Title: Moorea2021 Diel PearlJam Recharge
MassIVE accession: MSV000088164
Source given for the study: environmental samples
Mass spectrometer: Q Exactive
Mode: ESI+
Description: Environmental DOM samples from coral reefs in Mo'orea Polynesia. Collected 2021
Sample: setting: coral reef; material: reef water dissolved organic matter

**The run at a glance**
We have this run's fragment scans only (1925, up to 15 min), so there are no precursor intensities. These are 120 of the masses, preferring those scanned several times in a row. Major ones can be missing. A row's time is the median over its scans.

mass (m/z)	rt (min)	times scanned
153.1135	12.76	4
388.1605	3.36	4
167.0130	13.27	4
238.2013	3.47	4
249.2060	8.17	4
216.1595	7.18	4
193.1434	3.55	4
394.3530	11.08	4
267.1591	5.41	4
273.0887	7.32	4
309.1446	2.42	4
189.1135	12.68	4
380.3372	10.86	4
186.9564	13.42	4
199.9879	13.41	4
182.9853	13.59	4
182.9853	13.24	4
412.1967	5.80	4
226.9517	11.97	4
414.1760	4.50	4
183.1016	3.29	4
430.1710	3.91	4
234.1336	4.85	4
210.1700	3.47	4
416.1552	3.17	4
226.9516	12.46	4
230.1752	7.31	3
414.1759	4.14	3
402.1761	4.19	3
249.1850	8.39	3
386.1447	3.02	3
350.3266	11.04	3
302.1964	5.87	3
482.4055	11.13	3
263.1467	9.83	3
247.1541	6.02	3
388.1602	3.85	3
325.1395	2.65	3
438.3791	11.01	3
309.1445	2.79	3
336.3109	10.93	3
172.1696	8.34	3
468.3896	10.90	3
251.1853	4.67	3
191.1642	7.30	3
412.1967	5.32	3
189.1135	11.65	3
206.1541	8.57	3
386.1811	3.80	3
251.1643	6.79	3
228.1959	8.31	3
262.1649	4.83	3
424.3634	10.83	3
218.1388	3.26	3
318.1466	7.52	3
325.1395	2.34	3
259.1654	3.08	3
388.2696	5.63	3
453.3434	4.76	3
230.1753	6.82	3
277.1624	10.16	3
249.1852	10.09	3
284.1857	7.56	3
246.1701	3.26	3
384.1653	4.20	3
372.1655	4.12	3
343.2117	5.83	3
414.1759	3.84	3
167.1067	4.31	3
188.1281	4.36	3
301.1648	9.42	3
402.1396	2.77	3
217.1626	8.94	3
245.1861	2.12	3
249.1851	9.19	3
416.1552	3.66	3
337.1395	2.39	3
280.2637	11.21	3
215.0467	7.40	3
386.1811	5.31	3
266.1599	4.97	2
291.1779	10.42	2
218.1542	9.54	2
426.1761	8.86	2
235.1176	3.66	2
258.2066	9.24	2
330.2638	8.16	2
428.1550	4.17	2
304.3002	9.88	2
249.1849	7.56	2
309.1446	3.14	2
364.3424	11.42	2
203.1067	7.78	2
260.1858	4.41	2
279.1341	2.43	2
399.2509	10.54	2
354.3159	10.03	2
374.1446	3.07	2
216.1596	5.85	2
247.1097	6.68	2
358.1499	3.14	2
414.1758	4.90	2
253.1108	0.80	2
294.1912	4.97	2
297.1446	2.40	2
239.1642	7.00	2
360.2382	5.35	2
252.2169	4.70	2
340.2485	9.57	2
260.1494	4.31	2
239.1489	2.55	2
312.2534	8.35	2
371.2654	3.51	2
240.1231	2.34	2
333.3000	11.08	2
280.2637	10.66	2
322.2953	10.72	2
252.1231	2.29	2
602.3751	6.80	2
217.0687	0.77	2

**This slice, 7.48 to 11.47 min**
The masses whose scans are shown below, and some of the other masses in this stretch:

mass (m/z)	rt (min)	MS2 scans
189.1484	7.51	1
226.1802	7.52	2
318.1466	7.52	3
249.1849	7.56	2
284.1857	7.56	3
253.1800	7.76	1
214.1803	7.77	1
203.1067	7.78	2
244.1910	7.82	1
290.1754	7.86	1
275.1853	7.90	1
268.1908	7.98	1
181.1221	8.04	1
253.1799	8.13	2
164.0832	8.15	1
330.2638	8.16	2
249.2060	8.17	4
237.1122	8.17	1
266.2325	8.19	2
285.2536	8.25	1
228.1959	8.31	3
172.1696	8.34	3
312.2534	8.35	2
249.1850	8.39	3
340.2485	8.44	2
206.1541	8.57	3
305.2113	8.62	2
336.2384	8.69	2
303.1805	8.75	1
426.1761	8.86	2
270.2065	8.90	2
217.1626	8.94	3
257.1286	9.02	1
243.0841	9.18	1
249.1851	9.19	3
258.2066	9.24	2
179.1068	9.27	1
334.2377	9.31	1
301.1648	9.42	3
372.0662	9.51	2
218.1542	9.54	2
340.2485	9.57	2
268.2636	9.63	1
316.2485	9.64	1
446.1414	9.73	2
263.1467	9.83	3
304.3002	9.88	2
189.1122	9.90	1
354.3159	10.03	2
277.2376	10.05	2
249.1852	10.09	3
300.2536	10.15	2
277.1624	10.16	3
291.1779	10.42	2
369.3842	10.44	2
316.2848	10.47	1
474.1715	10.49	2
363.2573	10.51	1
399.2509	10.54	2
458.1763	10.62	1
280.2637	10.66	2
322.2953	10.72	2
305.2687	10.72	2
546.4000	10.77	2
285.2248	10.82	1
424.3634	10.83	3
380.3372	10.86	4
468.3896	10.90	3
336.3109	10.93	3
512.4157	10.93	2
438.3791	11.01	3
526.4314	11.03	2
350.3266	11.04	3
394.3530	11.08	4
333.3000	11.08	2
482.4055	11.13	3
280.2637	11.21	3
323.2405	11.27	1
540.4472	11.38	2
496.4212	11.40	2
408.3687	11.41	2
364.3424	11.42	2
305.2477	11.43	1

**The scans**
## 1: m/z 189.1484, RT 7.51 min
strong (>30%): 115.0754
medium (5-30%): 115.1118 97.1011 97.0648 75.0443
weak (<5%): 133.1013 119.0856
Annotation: Likely formula C10H20O3 ([M+H]+, ion C10H21O3+).
Peak assignments: 75.0443 C3H7O2+ (C7H14O lost) | 97.0648 C6H9O+ | 97.1011 C7H13+ (C3H8O3 lost) | 115.0754 C6H11O2+ (C4H10O lost) | 115.1118 C7H15O+ (C3H6O2 lost)

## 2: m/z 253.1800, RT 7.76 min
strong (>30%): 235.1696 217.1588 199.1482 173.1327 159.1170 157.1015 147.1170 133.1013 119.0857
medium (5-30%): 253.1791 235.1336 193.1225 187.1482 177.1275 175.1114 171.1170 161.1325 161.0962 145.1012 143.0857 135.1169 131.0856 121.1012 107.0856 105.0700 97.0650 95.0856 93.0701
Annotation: Composition C15H25O3+; not identified further.
Peak assignments: 93.0701 C7H9+ (C8H16O3 lost) | 95.0856 C7H11+ (C8H14O3 lost) | 97.0650 C6H9O+ (C9H16O2 lost) | 105.0700 C8H9+ (C7H16O3 lost) | 107.0856 C8H11+ (C7H14O3 lost) | 119.0857 C9H11+ (C6H14O3 lost) | 121.1012 C9H13+ (C6H12O3 lost) | 131.0856 C10H11+ | 133.1013 C10H13+ (C5H12O3 lost) | 135.1169 C10H15+ (C5H10O3 lost) | 147.1170 C11H15+ (C4H10O3 lost) | 157.1015 C12H13+ | 159.1170 C12H15+ | 161.1325 C12H17+ (C3H8O3 lost) | 171.1170 C13H15+ | 173.1327 C13H17+ | 175.1114 C12H15O+ | 177.1275 C12H17O+ (C3H8O2 lost) | 187.1482 C14H19+ | 193.1225 C12H17O2+ (C3H8O lost) | 199.1482 C15H19+ (3 H2O lost) | 217.1588 C15H21O+ (2 H2O lost) | 235.1696 C15H23O2+ (H2O lost) | 253.1791 C15H25O3+ (precursor)

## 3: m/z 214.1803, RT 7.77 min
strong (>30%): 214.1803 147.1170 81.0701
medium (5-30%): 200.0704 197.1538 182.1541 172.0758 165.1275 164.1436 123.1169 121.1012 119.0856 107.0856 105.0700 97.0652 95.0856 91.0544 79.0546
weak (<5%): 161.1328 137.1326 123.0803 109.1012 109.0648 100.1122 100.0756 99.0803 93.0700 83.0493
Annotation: Likely formula C12H23NO2 ([M+H]+, ion C12H24NO2+).
Peak assignments: 79.0546 C6H7+ | 81.0701 C6H9+ (C6H15NO2 lost) | 83.0493 C5H7O+ (C7H17NO lost) | 91.0544 C7H7+ | 93.0700 C7H9+ | 95.0856 C7H11+ (C5H13NO2 lost) | 97.0652 C6H9O+ (C6H15NO lost) | 99.0803 C6H11O+ (C6H13NO lost) | 100.0756 C5H10NO+ (C7H14O lost) | 100.1122 C6H14N+ (C6H10O2 lost) | 105.0700 C8H9+ | 107.0856 C8H11+ | 109.0648 C7H9O+ | 109.1012 C8H13+ (C4H11NO2 lost) | 119.0856 C9H11+ | 121.1012 C9H13+ | 123.1169 C9H15+ (C3H9NO2 lost) | 137.1326 C10H17+ (C2H7NO2 lost) | 147.1170 C11H15+ | 161.1328 C12H17+ (2 H2O + NH3 lost) | 164.1436 C11H18N+ | 165.1275 C11H17O+ | 182.1541 C11H20NO+ (CH4O lost) | 197.1538 C12H21O2+ (NH3 lost) | 214.1803 C12H24NO2+ (precursor)

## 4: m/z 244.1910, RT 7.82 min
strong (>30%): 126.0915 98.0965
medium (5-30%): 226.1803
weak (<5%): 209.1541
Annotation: Composition C13H26NO3+; not identified further.
Peak assignments: 98.0965 C6H12N+ (C7H14O3 lost) | 126.0915 C7H12NO+ (C6H14O2 lost) | 209.1541 C13H21O2+ (H2O + NH3 lost) | 226.1803 C13H24NO2+ (H2O lost)

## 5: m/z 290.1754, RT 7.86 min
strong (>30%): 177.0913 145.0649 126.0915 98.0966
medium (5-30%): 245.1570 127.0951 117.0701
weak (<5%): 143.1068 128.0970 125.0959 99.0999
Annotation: Composition C17H24NO3+; not identified further.
Peak assignments: 98.0966 C6H12N+ (C11H12O3 lost) | 117.0701 C9H9+ (C8H15NO3 lost) | 126.0915 C7H12NO+ (C10H12O2 lost) | 145.0649 C10H9O+ (C7H15NO2 lost) | 177.0913 C11H13O2+ (C6H11NO lost)

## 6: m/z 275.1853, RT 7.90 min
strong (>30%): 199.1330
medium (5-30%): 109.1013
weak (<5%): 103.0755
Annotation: Likely formula C14H26O5 ([M+H]+, ion C14H27O5+).
Peak assignments: 103.0755 C5H11O2+ (C9H16O3 lost) | 109.1013 C8H13+ (C6H14O5 lost) | 199.1330 C11H19O3+ (C3H8O2 lost)

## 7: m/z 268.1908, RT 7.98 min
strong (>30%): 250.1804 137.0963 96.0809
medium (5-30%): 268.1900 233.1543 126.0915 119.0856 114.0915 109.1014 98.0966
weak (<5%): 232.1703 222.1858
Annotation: Composition C15H26NO3+; not identified further.
Peak assignments: 96.0809 C6H10N+ (C9H16O3 lost) | 98.0966 C6H12N+ (C9H14O3 lost) | 109.1014 C8H13+ (C7H13NO3 lost) | 114.0915 C6H12NO+ (C9H14O2 lost) | 119.0856 C9H11+ (C6H15NO3 lost) | 126.0915 C7H12NO+ (C8H14O2 lost) | 137.0963 C9H13O+ (C6H13NO2 lost) | 233.1543 C15H21O2+ (H2O + NH3 lost) | 250.1804 C15H24NO2+ (H2O lost) | 268.1900 C15H26NO3+ (precursor)
Structure candidates for C15H25NO3 [M+H]+, most likely first: 28% 2-[1-[(2-oxoazepan-1-yl)methyl]cyclohexyl]acetic acid, O=C(O)CC1(CN2CCCCCC2=O)CCCCC1 | 72% something else

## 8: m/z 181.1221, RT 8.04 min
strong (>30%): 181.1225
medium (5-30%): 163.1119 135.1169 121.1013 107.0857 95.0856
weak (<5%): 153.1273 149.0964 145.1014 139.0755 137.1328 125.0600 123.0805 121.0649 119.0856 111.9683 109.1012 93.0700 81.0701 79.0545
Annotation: Level 2: Dihydroactinidiolide | C11H16O2 | [M+H]+ | CC1(C)CCCC2(C)OC(=O)C=C12.
Peak assignments: 79.0545 C6H7+ (C5H10O2 lost) | 81.0701 C6H9+ (C5H8O2 lost) | 93.0700 C7H9+ (C4H8O2 lost) | 95.0856 C7H11+ (C4H6O2 lost) | 107.0857 C8H11+ (C3H6O2 lost) | 109.1012 C8H13+ (C3H4O2 lost) | 119.0856 C9H11+ (C2H6O2 lost) | 121.0649 C8H9O+ (C3H8O lost) | 121.1013 C9H13+ (C2H4O2 lost) | 123.0805 C8H11O+ (C3H6O lost) | 125.0600 C7H9O2+ (C4H8 lost) | 135.1169 C10H15+ (CH2O2 lost) | 137.1328 C10H17+ (CO2 lost) | 139.0755 C8H11O2+ (C3H6 lost) | 145.1014 C11H13+ (2 H2O lost) | 153.1273 C10H17O+ (CO lost) | 163.1119 C11H15O+ (H2O lost) | 181.1225 C11H17O2+ (precursor)

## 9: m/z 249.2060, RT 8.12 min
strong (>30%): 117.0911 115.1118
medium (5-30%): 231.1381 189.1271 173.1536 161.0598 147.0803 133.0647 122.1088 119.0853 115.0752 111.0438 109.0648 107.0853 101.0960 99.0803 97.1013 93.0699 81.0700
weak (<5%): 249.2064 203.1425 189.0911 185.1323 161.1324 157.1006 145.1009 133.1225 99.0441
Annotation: Likely formula C13H28O4 ([M+H]+, ion C13H29O4+).
Peak assignments: 81.0700 C6H9+ | 93.0699 C7H9+ | 97.1013 C7H13+ | 99.0803 C6H11O+ | 101.0960 C6H13O+ (C7H16O3 lost) | 107.0853 C8H11+ | 109.0648 C7H9O+ | 115.0752 C6H11O2+ | 115.1118 C7H15O+ (C6H14O3 lost) | 117.0911 C6H13O2+ (C7H16O2 lost) | 119.0853 C9H11+ | 161.1324 C12H17+ | 173.1536 C10H21O2+ (C3H8O2 lost) | 249.2064 C13H29O4+ (precursor)

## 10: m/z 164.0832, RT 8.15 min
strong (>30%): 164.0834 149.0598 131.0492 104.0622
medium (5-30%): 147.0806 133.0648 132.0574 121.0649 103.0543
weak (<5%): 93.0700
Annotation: Level 4: C10H12O2+.
Peak assignments: 93.0700 C7H9+ (C3H3O2 lost) | 103.0543 C8H7+ (C2H5O2 lost) | 104.0622 C8H8+• | 121.0649 C8H9O+ (C2H3O lost) | 131.0492 C9H7O+ | 132.0574 C9H8O+• | 133.0648 C9H9O+ (CH3O lost) | 147.0806 C10H11O+ (HO lost) | 149.0598 C9H9O2+ (CH3 lost) | 164.0834 C10H12O2+ (precursor)

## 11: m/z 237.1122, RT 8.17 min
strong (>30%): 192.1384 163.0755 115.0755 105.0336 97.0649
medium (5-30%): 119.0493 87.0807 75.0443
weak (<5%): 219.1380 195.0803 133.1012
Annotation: Likely formula C13H16O4 ([M+H]+, ion C13H17O4+).
Peak assignments: 75.0443 C3H7O2+ (C10H10O2 lost) | 87.0807 C5H11O+ (C8H6O3 lost) | 97.0649 C6H9O+ (C7H8O3 lost) | 105.0336 C7H5O+ (C6H12O3 lost) | 115.0755 C6H11O2+ (C7H6O2 lost) | 119.0493 C8H7O+ (C5H10O3 lost) | 163.0755 C10H11O2+ (C3H6O2 lost)

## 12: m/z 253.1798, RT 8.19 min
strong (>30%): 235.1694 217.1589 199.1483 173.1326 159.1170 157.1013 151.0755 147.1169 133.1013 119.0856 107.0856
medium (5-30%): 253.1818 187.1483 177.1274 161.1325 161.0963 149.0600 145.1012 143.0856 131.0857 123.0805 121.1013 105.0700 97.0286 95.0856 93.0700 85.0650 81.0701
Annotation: Likely formula C15H24O3 ([M+H]+, ion C15H25O3+).
Peak assignments: 81.0701 C6H9+ (C9H16O3 lost) | 85.0650 C5H9O+ (C10H16O2 lost) | 93.0700 C7H9+ (C8H16O3 lost) | 95.0856 C7H11+ (C8H14O3 lost) | 97.0286 C5H5O2+ (C10H20O lost) | 105.0700 C8H9+ (C7H16O3 lost) | 107.0856 C8H11+ (C7H14O3 lost) | 119.0856 C9H11+ (C6H14O3 lost) | 121.1013 C9H13+ (C6H12O3 lost) | 123.0805 C8H11O+ (C7H14O2 lost) | 131.0857 C10H11+ | 133.1013 C10H13+ (C5H12O3 lost) | 147.1169 C11H15+ (C4H10O3 lost) | 151.0755 C9H11O2+ (C6H14O lost) | 157.1013 C12H13+ | 159.1170 C12H15+ | 161.1325 C12H17+ (C3H8O3 lost) | 173.1326 C13H17+ | 177.1274 C12H17O+ (C3H8O2 lost) | 187.1483 C14H19+ | 199.1483 C15H19+ (3 H2O lost) | 217.1589 C15H21O+ (2 H2O lost) | 235.1694 C15H23O2+ (H2O lost) | 253.1818 C15H25O3+ (precursor)

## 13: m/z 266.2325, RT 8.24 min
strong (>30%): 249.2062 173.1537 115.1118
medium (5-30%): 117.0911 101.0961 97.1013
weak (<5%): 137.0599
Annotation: Elutes with scan 9, and the two masses fit one molecule, C13H28O4, as [M+H]+ there and [M+NH4]+ here. Likely Tri(propylene glycol) butyl ether, CCCCOCC(C)OCC(C)OCC(C)O (C13H28O4, [M+NH4]+).
Peak assignments: 97.1013 C7H13+ | 101.0961 C6H13O+ | 115.1118 C7H15O+ (piece *C(C)COCCCC) | 117.0911 C6H13O2+ (piece *CC(C)OCC(C)O) | 173.1537 C10H21O2+ (piece *C(C)COC(C)COCCCC) | 249.2062 C13H29O4+ (NH3 lost)
Structure candidates for C13H28O4 [M+NH4]+, most likely first: 71% Tri(propylene glycol) butyl ether, CCCCOCC(C)OCC(C)OCC(C)O | 8% 3-[3-(3-butoxypropoxy)propoxy]propan-1-ol, CCCCOCCCOCCCOCCCO | 21% something else

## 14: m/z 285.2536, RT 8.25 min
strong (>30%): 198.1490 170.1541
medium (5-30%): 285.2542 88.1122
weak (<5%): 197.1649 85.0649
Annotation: Composition C16H33N2O2+; not identified further.
Peak assignments: 85.0649 C5H9O+ | 88.1122 C5H14N+ (C11H19NO2 lost) | 170.1541 C10H20NO+ (C6H13NO lost) | 197.1649 C11H21N2O+ (C5H12O lost) | 198.1490 C11H20NO2+ (C5H13N lost) | 285.2542 C16H33N2O2+ (precursor)

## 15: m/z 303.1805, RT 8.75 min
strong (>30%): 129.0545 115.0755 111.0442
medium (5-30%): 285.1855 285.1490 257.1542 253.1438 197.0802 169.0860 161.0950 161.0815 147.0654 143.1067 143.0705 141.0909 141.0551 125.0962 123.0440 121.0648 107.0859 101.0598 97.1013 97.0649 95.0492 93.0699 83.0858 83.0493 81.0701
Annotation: Likely formula C15H26O6 ([M+H]+, ion C15H27O6+).
Peak assignments: 81.0701 C6H9+ | 83.0493 C5H7O+ | 83.0858 C6H11+ | 93.0699 C7H9+ | 95.0492 C6H7O+ | 97.0649 C6H9O+ | 97.1013 C7H13+ | 101.0598 C5H9O2+ | 107.0859 C8H11+ (C7H16O6 lost) | 111.0442 C6H7O2+ (C9H20O4 lost) | 115.0755 C6H11O2+ (C9H16O4 lost) | 121.0648 C8H9O+ | 123.0440 C7H7O2+ | 125.0962 C8H13O+ (C7H14O5 lost) | 129.0545 C6H9O3+ (C9H18O3 lost) | 141.0551 C7H9O3+ (C8H18O3 lost) | 141.0909 C8H13O2+ (C7H14O4 lost) | 143.0705 C7H11O3+ (C8H16O3 lost) | 143.1067 C8H15O2+ (C7H12O4 lost) | 147.0654 C6H11O4+ (C9H16O2 lost) | 161.0815 C7H13O4+ (C8H14O2 lost) | 169.0860 C9H13O3+ (C6H14O3 lost) | 253.1438 C14H21O4+

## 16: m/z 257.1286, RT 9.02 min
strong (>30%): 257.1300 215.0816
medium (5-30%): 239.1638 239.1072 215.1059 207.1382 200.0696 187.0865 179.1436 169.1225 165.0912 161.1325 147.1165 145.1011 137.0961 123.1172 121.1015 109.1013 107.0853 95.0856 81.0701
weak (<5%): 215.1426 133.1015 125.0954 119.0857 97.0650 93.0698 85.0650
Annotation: Composition C15H17N2O2+; not identified further.
Peak assignments: 81.0701 C6H9+ (C9H8N2O2 lost) | 85.0650 C5H9O+ (C10H8N2O lost) | 93.0698 C7H9+ (C8H8N2O2 lost) | 95.0856 C7H11+ (C8H6N2O2 lost) | 97.0650 C6H9O+ (C9H8N2O lost) | 107.0853 C8H11+ (C7H6N2O2 lost) | 109.1013 C8H13+ (C7H4N2O2 lost) | 119.0857 C9H11+ (C6H6N2O2 lost) | 121.1015 C9H13+ (C6H4N2O2 lost) | 125.0954 C8H13O+ (C7H4N2O lost) | 133.1015 C10H13+ (C5H4N2O2 lost) | 137.0961 C9H13O+ (C6H4N2O lost) | 145.1011 C11H13+ (C4H4N2O2 lost) | 147.1165 C11H15+ (C4H2N2O2 lost) | 161.1325 C12H17+ (C3N2O2 lost) | 165.0912 C10H13O2+ (C5H4N2 lost) | 187.0865 C11H11N2O+ (C4H6O lost) | 215.0816 C12H11N2O2+ (C3H6 lost) | 215.1059 C14H15O2+ (CH2N2 lost) | 257.1300 C15H17N2O2+ (precursor)

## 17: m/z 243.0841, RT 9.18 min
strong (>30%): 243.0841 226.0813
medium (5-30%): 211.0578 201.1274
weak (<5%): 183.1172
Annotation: Likely formula C15H14OS ([M+H]+, ion C15H15OS+).
Peak assignments: 183.1172 C14H15+ (COS lost) | 211.0578 C14H11S+ (CH4O lost) | 226.0813 C15H14S+• | 243.0841 C15H15OS+ (precursor)
Structure candidates for C15H14OS [M+H]+, most likely first: 10% 9,9-dimethylthioxanthene 10-oxide, CC1(C)c2ccccc2S(=O)c2ccccc21 | 7% 2,7-dimethyl-9H-thioxanthene 10-oxide, Cc1ccc2c(c1)Cc1cc(C)ccc1S2=O | 4% 2-ethyl-8-methyldibenzothiophene 5-oxide, CCc1ccc2c(c1)-c1cc(C)ccc1S2=O | 4% 1,2-dimethyl-9H-thioxanthene 10-oxide, Cc1ccc2c(c1C)Cc1ccccc1S2=O | 75% something else

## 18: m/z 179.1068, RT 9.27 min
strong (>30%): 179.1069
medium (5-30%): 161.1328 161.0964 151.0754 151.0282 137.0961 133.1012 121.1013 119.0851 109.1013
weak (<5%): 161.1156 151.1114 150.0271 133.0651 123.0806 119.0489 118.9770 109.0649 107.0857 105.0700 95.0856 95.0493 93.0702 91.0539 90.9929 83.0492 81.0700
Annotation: Likely formula C11H14O2 ([M+H]+, ion C11H15O2+).
Peak assignments: 81.0700 C6H9+ (C5H6O2 lost) | 83.0492 C5H7O+ (C6H8O lost) | 91.0539 C7H7+ (C4H8O2 lost) | 93.0702 C7H9+ (C4H6O2 lost) | 95.0493 C6H7O+ (C5H8O lost) | 95.0856 C7H11+ (C4H4O2 lost) | 105.0700 C8H9+ (C3H6O2 lost) | 107.0857 C8H11+ (C3H4O2 lost) | 109.0649 C7H9O+ (C4H6O lost) | 109.1013 C8H13+ (C3H2O2 lost) | 119.0489 C8H7O+ (C3H8O lost) | 119.0851 C9H11+ (C2H4O2 lost) | 121.1013 C9H13+ (C2H2O2 lost) | 123.0806 C8H11O+ (C3H4O lost) | 133.0651 C9H9O+ (C2H6O lost) | 133.1012 C10H13+ (CH2O2 lost) | 137.0961 C9H13O+ (C2H2O lost) | 151.0754 C9H11O2+ (C2H4 lost) | 151.1114 C10H15O+ (CO lost) | 161.0964 C11H13O+ (H2O lost) | 179.1069 C11H15O2+ (precursor)

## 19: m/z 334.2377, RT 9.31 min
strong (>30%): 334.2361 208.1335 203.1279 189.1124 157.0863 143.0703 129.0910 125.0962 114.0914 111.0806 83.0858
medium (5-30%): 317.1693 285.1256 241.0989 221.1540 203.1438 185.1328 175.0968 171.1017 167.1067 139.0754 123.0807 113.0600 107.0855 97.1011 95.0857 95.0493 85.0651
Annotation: Composition C20H32NO3+; not identified further.
Peak assignments: 83.0858 C6H11+ | 85.0651 C5H9O+ | 95.0493 C6H7O+ | 95.0857 C7H11+ | 97.1011 C7H13+ | 107.0855 C8H11+ | 111.0806 C7H11O+ | 113.0600 C6H9O2+ | 114.0914 C6H12NO+ | 123.0807 C8H11O+ | 125.0962 C8H13O+ | 129.0910 C7H13O2+ | 139.0754 C8H11O2+ (C12H21NO lost) | 143.0703 C7H11O3+ (C13H21N lost) | 157.0863 C8H13O3+ (C12H19N lost) | 167.1067 C10H15O2+ (C10H17NO lost) | 171.1017 C9H15O3+ (C11H17N lost) | 185.1328 C14H17+ (C6H15NO3 lost) | 203.1438 C14H19O+ (C6H13NO2 lost) | 208.1335 C12H18NO2+ (C8H14O lost) | 221.1540 C14H21O2+ (C6H11NO lost) | 334.2361 C20H32NO3+ (precursor)

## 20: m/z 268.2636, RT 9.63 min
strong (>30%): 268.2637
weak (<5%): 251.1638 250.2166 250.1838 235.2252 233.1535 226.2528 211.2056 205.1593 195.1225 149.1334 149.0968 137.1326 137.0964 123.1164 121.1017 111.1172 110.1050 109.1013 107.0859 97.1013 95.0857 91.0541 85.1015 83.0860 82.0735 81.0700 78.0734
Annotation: Composition C17H34NO+; not identified further.
Peak assignments: 81.0700 C6H9+ (C11H25NO lost) | 83.0860 C6H11+ (C11H23NO lost) | 85.1015 C6H13+ (C11H21NO lost) | 91.0541 C7H7+ | 95.0857 C7H11+ (C10H23NO lost) | 97.1013 C7H13+ (C10H21NO lost) | 107.0859 C8H11+ | 109.1013 C8H13+ (C9H21NO lost) | 111.1172 C8H15+ (C9H19NO lost) | 121.1017 C9H13+ | 123.1164 C9H15+ (C8H19NO lost) | 137.0964 C9H13O+ | 137.1326 C10H17+ (C7H17NO lost) | 211.2056 C14H27O+ (C3H7N lost) | 226.2528 C15H32N+ (C2H2O lost) | 268.2637 C17H34NO+ (precursor)

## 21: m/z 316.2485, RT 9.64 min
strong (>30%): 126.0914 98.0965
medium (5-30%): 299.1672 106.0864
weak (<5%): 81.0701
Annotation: Ion formula probably C17H34NO4+.

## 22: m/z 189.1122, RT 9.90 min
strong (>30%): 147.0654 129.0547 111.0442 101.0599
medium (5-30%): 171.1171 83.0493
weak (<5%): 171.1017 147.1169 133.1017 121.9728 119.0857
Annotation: Composition C9H17O4+; not identified further.
Peak assignments: 83.0493 C5H7O+ (C4H10O3 lost) | 101.0599 C5H9O2+ (C4H8O2 lost) | 111.0442 C6H7O2+ | 129.0547 C6H9O3+ (C3H8O lost) | 147.0654 C6H11O4+ (C3H6 lost)

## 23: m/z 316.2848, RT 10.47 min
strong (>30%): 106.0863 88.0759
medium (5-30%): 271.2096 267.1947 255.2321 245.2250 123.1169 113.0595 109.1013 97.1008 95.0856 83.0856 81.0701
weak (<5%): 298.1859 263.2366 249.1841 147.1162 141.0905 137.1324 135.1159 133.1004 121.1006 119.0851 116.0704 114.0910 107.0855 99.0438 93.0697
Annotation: Likely formula C18H37NO3 ([M+H]+, ion C18H38NO3+).
Peak assignments: 81.0701 C6H9+ | 83.0856 C6H11+ | 88.0759 C4H10NO+ | 95.0856 C7H11+ | 97.1008 C7H13+ | 106.0863 C4H12NO2+ | 109.1013 C8H13+ | 113.0595 C6H9O2+ | 119.0851 C9H11+ | 123.1169 C9H15+ | 141.0905 C8H13O2+ | 147.1162 C11H15+ | 255.2321 C16H31O2+ (C2H7NO lost) | 263.2366 C18H31O+ (2 H2O + NH3 lost)
Structure candidates for C18H37NO3 [M+H]+, most likely first: 26% N,N-bis(2-hydroxyethyl)tetradecanamide, CCCCCCCCCCCCCC(=O)N(CCO)CCO | 74% something else

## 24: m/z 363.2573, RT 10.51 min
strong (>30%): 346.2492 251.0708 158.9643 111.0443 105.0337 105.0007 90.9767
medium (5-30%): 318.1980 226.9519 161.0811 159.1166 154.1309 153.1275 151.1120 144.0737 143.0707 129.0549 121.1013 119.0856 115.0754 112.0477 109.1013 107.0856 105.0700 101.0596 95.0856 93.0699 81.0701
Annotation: Likely formula C18H32O6 ([M+NH4]+, ion C18H36NO6+). The selected precursor is its M+1 isotope peak.

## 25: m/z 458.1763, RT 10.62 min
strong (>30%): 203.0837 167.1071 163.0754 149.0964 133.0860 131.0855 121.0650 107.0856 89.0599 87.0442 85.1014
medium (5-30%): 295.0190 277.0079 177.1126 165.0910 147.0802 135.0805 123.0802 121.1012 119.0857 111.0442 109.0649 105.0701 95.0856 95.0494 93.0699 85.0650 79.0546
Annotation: Fragments with one fitting formula: 167.1071 C10H15O2+, 149.0964 C10H13O+, 135.0805 C9H11O+, 133.0860 C6H13O3+, 131.0855 C10H11+, 123.0802 C8H11O+, 121.1012 C9H13+, 121.0650 C8H9O+, 119.0857 C9H11+, 111.0442 C6H7O2+, 109.0649 C7H9O+, 107.0856 C8H11+, 105.0701 C8H9+, 95.0856 C7H11+, 95.0494 C6H7O+, 93.0699 C7H9+, 89.0599 C4H9O2+, 87.0442 C4H7O2+, 85.1014 C6H13+, 85.0650 C5H9O+, 79.0546 C6H7+. Commonly read as 133.0860 (polyethylene glycol unit), 89.0599 (polyethylene glycol unit), though other structures fit. Formula: undetermined. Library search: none.

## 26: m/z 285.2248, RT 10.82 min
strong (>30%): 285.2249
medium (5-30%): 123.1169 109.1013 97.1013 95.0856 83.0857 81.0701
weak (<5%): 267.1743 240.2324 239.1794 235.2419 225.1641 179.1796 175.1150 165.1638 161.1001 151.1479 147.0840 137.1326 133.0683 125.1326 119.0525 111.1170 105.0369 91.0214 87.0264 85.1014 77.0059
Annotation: Likely formula C17H32OS ([M+H]+, ion C17H33OS+).
Peak assignments: 77.0059 C2H5OS+ | 81.0701 C6H9+ | 83.0857 C6H11+ | 85.1014 C6H13+ | 87.0264 C4H7S+ (C13H26O lost) | 91.0214 C3H7OS+ (C14H26 lost) | 95.0856 C7H11+ (C10H22OS lost) | 97.1013 C7H13+ (C10H20OS lost) | 105.0369 C4H9OS+ (C13H24 lost) | 109.1013 C8H13+ (C9H20OS lost) | 111.1170 C8H15+ (C9H18OS lost) | 119.0525 C5H11OS+ (C12H22 lost) | 123.1169 C9H15+ (C8H18OS lost) | 125.1326 C9H17+ (C8H16OS lost) | 133.0683 C6H13OS+ (C11H20 lost) | 137.1326 C10H17+ (C7H16OS lost) | 147.0840 C7H15OS+ (C10H18 lost) | 151.1479 C11H19+ (C6H14OS lost) | 161.1001 C8H17OS+ (C9H16 lost) | 165.1638 C12H21+ (C5H12OS lost) | 175.1150 C9H19OS+ (C8H14 lost) | 179.1796 C13H23+ (C4H10OS lost) | 235.2419 C17H31+ (H2OS lost) | 285.2249 C17H33OS+ (precursor)

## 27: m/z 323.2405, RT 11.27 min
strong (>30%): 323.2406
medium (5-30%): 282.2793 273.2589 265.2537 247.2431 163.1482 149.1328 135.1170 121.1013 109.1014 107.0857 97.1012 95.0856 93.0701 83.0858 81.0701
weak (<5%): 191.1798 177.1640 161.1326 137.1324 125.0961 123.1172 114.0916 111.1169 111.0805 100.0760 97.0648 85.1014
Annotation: Fragments with one fitting formula: 163.1482 C12H19+, 161.1326 C12H17+, 149.1328 C11H17+, 137.1324 C10H17+, 135.1170 C10H15+, 125.0961 C8H13O+, 123.1172 C9H15+, 121.1013 C9H13+, 114.0916 C6H12NO+, 111.1169 C8H15+, 111.0805 C7H11O+, 109.1014 C8H13+, 107.0857 C8H11+, 100.0760 C5H10NO+, 97.1012 C7H13+, 97.0648 C6H9O+, 95.0856 C7H11+, 93.0701 C7H9+, 85.1014 C6H13+, 83.0858 C6H11+, 81.0701 C6H9+. Formula: undetermined. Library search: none.

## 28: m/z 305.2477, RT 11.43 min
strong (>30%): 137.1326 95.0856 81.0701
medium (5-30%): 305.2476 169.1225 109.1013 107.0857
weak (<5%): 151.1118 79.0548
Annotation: Likely formula C20H32O2 ([M+H]+, ion C20H33O2+). Likely class: Prenol lipids.
Peak assignments: 81.0701 C6H9+ | 95.0856 C7H11+ | 107.0857 C8H11+ (C12H22O2 lost) | 109.1013 C8H13+ (C12H20O2 lost) | 137.1326 C10H17+ (C10H16O2 lost) | 169.1225 C10H17O2+ (C10H16 lost) | 305.2476 C20H33O2+ (precursor)
Structure candidates for C20H32O2 [M+H]+, most likely first: 8% C=CCC12CCCC1(OC1CC3CCC1(C)C3(C)C)OCC2 | 4% CC1=CCC(CCOC(=O)CC2CC=C(C)C2(C)C)C1(C)C | 4% CC(C)=CC1C(C(=O)OC2CC3CCC2(C)C3(C)C)C1(C)C | 3% CC1(C)C2CCC(C2)C1C(=O)OC1CC2CCC1(C)C2(C)C | 81% something else

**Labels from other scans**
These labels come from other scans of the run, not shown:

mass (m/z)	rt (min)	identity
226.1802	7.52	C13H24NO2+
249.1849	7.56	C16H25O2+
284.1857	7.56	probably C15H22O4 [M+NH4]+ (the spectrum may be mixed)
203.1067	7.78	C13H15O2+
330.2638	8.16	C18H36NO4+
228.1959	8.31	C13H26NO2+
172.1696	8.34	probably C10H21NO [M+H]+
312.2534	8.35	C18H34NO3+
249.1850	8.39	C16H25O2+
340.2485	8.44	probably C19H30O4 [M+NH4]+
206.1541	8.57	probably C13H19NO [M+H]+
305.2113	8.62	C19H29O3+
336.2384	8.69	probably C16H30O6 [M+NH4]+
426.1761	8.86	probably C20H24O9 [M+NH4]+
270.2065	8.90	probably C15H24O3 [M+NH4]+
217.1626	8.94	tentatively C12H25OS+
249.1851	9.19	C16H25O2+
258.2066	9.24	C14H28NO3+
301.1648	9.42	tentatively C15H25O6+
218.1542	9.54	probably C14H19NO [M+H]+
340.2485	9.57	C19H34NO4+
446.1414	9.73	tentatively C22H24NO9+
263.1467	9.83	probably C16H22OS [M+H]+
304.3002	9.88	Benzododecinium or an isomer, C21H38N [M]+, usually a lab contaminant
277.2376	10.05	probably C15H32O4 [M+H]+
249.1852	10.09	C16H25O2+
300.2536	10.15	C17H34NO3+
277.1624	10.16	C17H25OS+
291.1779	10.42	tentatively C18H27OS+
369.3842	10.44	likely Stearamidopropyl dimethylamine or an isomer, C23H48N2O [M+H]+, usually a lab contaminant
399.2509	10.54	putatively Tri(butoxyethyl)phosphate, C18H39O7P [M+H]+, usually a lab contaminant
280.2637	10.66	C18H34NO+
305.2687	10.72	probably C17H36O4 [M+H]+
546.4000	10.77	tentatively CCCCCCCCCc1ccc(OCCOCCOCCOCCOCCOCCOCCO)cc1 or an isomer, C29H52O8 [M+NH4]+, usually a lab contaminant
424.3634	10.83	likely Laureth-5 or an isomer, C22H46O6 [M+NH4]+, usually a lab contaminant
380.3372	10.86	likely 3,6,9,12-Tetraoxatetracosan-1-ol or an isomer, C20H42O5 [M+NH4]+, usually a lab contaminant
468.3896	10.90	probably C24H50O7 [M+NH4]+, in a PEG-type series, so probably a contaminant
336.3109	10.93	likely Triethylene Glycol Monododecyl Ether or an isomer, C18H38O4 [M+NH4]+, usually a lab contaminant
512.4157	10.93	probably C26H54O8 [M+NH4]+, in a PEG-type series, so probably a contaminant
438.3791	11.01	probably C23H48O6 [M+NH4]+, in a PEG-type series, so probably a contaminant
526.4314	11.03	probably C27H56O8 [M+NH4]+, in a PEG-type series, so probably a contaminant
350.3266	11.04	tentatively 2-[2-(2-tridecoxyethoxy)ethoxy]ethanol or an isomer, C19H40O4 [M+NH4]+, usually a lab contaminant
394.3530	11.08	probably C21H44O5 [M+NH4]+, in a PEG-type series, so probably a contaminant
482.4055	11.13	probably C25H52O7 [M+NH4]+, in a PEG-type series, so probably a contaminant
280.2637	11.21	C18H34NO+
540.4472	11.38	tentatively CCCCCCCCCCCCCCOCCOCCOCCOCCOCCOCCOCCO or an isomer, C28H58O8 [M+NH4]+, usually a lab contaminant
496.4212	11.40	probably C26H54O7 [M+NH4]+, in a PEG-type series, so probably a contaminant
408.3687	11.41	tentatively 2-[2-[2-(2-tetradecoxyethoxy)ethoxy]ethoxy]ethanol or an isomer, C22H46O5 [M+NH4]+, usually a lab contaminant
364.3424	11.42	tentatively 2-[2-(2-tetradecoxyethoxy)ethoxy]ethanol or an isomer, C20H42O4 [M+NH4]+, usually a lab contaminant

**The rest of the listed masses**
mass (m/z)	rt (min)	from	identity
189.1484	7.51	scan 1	probably C10H20O3 [M+H]+
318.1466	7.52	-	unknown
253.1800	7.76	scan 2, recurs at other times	C15H25O3+ (perhaps background, or a peak's tail)
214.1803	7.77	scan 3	probably C12H23NO2 [M+H]+
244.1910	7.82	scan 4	C13H26NO3+
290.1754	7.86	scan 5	C17H24NO3+
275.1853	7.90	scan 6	probably C14H26O5 [M+H]+
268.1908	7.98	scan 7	C15H26NO3+
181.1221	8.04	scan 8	putatively Dihydroactinidiolide, C11H16O2 [M+H]+
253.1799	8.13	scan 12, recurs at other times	probably C15H24O3 [M+H]+ (perhaps background, or a peak's tail)
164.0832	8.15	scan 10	C10H12O2+
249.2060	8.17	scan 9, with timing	probably [M+H]+ of the molecule that gives 266.2325 (likely Tri(propylene glycol) butyl ether), usually a lab contaminant
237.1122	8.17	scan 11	probably C13H16O4 [M+H]+
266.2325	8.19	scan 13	likely Tri(propylene glycol) butyl ether, C13H28O4 [M+NH4]+, usually a lab contaminant
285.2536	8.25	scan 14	C16H33N2O2+
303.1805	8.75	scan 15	probably C15H26O6 [M+H]+
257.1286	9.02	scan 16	C15H17N2O2+
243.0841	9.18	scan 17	probably C15H14OS [M+H]+
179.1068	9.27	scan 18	probably C11H14O2 [M+H]+
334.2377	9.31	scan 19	C20H32NO3+
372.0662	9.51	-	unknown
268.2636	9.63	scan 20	C17H34NO+
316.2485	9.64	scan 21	tentatively C17H34NO4+
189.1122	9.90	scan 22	C9H17O4+
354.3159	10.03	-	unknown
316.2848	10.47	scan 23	probably C18H37NO3 [M+H]+
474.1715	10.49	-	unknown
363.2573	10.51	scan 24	perhaps an isotope peak of C18H36NO6+
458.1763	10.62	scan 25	unknown
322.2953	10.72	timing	probably [M+NH4]+ of the molecule that gives 305.2687 (C17H36O4)
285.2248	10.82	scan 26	probably C17H32OS [M+H]+
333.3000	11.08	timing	probably [M+H]+ of the molecule that gives 350.3266 (tentatively 2-[2-(2-tridecoxyethoxy)ethoxy]ethanol or an isomer), usually a lab contaminant
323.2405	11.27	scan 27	unknown
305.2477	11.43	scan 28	probably C20H32O2 [M+H]+

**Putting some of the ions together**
- At 8.19 min, 2 masses probably come from one molecule, likely Tri(propylene glycol) butyl ether (C13H28O4), usually a lab contaminant: 266.2325 [M+NH4]+ and 249.2060 [M+H]+.
- At 10.72 min, 2 masses probably come from one molecule, C17H36O4: 305.2687 [M+H]+ and 322.2953 [M+NH4]+.
- At 11.04 min, 2 masses probably come from one molecule, tentatively 2-[2-(2-tridecoxyethoxy)ethoxy]ethanol or an isomer (C19H40O4), usually a lab contaminant: 350.3266 [M+NH4]+ and 333.3000 [M+H]+.